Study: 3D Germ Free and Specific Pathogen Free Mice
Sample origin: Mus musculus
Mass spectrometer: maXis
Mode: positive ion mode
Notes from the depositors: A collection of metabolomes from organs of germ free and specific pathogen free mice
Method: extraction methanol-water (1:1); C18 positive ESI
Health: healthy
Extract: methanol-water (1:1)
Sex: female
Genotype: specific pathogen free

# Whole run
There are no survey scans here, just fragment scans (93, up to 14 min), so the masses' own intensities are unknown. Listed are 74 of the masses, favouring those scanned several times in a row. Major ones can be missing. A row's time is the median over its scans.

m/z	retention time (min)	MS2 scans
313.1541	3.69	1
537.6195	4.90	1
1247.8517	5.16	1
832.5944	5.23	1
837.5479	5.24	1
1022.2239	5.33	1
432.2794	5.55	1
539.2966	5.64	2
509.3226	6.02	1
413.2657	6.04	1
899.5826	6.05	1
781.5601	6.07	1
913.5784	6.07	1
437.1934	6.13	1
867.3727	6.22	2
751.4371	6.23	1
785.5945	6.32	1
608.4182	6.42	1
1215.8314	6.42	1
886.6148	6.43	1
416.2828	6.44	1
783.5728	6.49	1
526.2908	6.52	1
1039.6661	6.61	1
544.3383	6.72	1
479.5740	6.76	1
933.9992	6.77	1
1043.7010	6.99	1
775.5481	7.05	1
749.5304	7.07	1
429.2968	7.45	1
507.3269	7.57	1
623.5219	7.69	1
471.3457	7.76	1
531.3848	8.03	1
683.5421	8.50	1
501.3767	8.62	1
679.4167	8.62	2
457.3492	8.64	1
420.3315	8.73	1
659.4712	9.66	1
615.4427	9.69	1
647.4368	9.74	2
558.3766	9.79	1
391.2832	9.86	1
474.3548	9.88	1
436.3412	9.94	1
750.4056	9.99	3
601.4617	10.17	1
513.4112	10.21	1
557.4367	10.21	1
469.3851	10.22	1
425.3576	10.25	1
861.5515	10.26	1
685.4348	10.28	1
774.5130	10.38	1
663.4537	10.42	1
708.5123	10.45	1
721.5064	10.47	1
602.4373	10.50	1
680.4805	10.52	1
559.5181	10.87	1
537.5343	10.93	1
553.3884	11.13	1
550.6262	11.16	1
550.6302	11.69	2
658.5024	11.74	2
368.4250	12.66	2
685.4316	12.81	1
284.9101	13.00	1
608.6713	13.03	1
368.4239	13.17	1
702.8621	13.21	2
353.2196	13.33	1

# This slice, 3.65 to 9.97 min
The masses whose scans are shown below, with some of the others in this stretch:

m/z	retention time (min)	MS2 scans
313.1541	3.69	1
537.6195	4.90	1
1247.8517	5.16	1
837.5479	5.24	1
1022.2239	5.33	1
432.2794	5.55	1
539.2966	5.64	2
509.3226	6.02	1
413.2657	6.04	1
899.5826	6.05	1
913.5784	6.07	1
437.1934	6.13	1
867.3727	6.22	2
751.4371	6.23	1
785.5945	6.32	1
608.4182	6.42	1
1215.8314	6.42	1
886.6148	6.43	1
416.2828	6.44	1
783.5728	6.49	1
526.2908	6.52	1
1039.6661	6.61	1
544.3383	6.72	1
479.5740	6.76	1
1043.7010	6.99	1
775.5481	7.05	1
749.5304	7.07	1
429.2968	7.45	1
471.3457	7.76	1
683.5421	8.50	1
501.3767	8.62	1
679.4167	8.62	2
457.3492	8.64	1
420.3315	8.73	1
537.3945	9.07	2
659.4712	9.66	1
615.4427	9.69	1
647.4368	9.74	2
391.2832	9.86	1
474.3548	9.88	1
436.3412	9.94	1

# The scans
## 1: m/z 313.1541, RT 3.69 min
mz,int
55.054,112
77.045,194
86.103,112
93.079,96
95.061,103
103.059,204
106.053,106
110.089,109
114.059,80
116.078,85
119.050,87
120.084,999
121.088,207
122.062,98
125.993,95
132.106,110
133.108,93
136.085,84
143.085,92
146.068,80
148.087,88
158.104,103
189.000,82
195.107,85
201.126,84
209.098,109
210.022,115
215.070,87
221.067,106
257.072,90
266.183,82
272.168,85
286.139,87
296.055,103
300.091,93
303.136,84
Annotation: Ion C18H21N2O3+, likely [M+H]+ of C18H20N2O3; structure open. Much of the strong signal is not assigned to this ion.

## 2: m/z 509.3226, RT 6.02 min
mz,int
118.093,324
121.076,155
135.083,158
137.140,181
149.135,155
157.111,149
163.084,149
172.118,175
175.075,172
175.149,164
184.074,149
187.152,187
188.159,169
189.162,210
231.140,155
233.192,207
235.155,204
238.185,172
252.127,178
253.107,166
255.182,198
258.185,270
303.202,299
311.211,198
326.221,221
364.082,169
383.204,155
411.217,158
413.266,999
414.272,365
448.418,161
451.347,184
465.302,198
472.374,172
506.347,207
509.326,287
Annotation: Small ions: 172.118 C6H14N5O+, 121.076 C7H9N2+.

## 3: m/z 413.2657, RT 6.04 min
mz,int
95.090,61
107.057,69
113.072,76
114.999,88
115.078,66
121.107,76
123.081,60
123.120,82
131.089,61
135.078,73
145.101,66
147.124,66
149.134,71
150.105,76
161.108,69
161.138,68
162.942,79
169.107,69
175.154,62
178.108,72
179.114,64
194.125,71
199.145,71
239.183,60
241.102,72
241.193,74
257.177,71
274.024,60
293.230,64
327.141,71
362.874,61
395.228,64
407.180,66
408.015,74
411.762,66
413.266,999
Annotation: Ion C24H38NaO4+, likely [M+Na]+ of C24H38O4; structure open.

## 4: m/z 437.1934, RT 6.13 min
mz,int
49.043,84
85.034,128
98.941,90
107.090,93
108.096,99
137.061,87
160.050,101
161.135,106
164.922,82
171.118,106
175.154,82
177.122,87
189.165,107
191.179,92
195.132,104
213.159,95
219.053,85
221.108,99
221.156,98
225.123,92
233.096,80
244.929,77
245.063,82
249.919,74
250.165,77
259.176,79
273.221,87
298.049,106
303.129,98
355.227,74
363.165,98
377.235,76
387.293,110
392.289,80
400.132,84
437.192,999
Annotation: Tentative composition C24H30NaO6+. This scan alone may not settle the call.

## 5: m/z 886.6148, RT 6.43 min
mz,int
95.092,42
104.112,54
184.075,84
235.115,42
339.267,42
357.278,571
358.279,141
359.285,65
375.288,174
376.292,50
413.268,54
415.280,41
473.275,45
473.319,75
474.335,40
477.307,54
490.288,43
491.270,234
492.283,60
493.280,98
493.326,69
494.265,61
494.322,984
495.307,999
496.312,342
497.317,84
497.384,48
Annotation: Tentative composition C48H89NO11P+. Estimated probability 0.51.
Assigned peaks: 357.278 C24H37O2+; 375.288 C24H39O3+; 415.280 C19H44O7P+; 494.322 C24H49NO7P+; 495.307 C24H48O8P+; 497.384 C29H53O6+

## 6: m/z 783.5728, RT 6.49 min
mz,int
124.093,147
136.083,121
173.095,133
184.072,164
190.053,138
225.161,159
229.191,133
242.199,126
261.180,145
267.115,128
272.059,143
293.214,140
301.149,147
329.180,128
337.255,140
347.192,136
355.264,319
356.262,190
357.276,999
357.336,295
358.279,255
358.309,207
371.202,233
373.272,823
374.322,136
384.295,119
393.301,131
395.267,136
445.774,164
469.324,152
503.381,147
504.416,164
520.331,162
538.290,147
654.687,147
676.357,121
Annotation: Tentative composition C48H79O8+. This scan alone may not settle the call.

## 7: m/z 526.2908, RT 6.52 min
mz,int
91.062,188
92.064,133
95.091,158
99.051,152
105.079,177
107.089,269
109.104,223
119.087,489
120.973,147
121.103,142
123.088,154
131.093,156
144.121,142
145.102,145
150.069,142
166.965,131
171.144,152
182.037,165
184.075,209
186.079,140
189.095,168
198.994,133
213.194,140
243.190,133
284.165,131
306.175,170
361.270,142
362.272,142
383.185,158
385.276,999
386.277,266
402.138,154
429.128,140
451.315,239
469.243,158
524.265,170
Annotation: Tentative composition C27H45NO7P+. This scan alone may not settle the call.

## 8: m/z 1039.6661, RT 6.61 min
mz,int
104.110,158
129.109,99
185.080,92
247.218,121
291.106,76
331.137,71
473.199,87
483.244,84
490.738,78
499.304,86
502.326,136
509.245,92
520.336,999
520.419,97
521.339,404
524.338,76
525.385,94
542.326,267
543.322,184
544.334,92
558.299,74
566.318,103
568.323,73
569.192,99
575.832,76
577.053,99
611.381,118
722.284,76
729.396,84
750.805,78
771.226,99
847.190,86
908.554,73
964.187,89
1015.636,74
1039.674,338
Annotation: Tentative composition C52H101N2O14P2+. This ion alone may not settle the call. Much of the strong signal is not assigned to this ion.

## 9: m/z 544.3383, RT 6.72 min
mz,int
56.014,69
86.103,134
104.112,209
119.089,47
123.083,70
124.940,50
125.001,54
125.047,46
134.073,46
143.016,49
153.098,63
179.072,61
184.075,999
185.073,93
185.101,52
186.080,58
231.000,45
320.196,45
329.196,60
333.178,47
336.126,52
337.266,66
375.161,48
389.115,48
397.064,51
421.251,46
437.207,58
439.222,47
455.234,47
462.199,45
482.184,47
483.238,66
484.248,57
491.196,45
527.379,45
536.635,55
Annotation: Ion C28H51NO7P+, likely [M+H]+ of C28H50NO7P; structure open. Estimated probability 0.82.
Assigned peaks: 56.014 C2H2NO+; 184.075 C12H10NO+

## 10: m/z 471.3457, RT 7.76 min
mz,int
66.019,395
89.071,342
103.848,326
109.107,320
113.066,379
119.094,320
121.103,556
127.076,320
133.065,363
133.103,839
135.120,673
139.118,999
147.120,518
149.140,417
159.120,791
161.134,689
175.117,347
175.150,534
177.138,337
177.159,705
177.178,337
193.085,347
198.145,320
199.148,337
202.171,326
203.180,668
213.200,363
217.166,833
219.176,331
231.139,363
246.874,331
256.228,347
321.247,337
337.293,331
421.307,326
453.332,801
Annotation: Ion formula C30H47O4+; adduct and structure open. Much of the strong signal is not assigned to this ion.

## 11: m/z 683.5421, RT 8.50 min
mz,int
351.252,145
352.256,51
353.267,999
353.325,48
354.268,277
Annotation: Ion formula C38H76NaO8+; adduct and structure open. This scan alone may not settle the call. Estimated probability 0.93.

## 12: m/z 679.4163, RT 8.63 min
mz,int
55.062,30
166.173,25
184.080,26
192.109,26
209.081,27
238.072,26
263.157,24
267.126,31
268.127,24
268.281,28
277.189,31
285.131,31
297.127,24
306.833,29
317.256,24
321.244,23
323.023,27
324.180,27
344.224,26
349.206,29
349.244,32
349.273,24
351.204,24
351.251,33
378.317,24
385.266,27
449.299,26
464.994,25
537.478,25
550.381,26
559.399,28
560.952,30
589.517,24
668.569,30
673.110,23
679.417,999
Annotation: Tentative composition C39H60NaO8+. This ion alone may not settle the call.

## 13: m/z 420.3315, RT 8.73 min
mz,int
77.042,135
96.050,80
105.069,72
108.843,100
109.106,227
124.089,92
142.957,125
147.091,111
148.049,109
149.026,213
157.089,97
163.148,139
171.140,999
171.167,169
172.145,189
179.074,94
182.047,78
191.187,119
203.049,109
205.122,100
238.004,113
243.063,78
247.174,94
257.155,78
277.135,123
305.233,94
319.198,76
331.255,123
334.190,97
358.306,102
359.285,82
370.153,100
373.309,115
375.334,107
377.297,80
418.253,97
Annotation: Tentative composition C22H46NO6+. This scan alone may not settle the call. Much of the strong signal is not assigned to this ion.

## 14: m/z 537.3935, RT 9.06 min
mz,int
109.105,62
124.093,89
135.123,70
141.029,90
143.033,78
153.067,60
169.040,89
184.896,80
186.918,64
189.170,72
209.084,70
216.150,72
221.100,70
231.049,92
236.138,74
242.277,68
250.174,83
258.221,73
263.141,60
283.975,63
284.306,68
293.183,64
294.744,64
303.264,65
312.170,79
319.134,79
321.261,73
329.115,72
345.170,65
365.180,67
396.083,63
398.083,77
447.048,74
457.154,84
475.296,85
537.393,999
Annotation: Tentative composition C35H53O4+. This scan alone may not settle the call.

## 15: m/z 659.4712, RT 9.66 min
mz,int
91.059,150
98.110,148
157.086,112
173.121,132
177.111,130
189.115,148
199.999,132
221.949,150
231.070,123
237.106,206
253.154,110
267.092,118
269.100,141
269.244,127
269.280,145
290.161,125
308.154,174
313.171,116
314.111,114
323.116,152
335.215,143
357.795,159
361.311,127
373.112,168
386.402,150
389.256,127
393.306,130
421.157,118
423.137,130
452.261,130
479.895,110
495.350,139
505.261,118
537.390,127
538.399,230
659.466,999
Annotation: Tentative composition C34H68NaO10+. This ion alone may not settle the call.

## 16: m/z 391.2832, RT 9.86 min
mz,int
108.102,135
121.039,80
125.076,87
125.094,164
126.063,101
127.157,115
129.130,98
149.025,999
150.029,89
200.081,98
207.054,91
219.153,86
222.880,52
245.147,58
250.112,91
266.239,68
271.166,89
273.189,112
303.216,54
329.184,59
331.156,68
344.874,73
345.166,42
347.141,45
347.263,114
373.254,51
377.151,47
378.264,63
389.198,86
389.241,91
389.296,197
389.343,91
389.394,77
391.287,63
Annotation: Tentative composition C24H39O4+. Much of the strong signal is not assigned to this ion.

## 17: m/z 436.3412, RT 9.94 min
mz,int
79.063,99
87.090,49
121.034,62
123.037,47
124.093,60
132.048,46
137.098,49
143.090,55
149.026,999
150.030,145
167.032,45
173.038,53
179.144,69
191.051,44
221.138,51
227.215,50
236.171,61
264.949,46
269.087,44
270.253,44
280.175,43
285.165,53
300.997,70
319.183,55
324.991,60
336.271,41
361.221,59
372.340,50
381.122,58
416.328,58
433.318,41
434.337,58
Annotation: Tentative composition C26H46NO4+.

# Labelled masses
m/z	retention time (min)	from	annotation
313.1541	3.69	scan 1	probably C18H20N2O3 [M+H]+ (the spectrum may be mixed)
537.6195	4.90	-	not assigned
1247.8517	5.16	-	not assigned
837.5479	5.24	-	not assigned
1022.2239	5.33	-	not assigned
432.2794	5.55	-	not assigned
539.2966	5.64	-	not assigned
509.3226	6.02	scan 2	not assigned
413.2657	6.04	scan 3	probably C24H38O4 [M+Na]+
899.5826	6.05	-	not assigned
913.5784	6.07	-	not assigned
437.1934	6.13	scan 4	tentatively C24H30NaO6+
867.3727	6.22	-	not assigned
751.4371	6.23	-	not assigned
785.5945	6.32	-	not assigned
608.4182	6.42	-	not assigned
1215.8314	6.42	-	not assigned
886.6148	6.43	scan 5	tentatively C48H89NO11P+
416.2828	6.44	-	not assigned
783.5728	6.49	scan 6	tentatively C48H79O8+
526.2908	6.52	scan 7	tentatively C27H45NO7P+
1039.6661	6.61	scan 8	tentatively C52H101N2O14P2+ (the spectrum may be mixed)
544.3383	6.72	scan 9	probably C28H50NO7P [M+H]+
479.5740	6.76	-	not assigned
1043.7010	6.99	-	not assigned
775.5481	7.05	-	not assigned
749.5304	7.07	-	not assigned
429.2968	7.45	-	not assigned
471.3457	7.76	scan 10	probably C30H47O4+ (the spectrum may be mixed)
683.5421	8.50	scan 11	probably C38H76NaO8+
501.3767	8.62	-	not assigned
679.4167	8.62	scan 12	tentatively C39H60NaO8+
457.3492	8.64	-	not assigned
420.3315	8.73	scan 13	tentatively C22H46NO6+ (the spectrum may be mixed)
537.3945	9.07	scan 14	tentatively C35H53O4+
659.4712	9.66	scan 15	tentatively C34H68NaO10+
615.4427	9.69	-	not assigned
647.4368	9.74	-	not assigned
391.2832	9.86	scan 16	tentatively C24H39O4+ (the spectrum may be mixed)
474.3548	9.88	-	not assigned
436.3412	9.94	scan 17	tentatively C26H46NO4+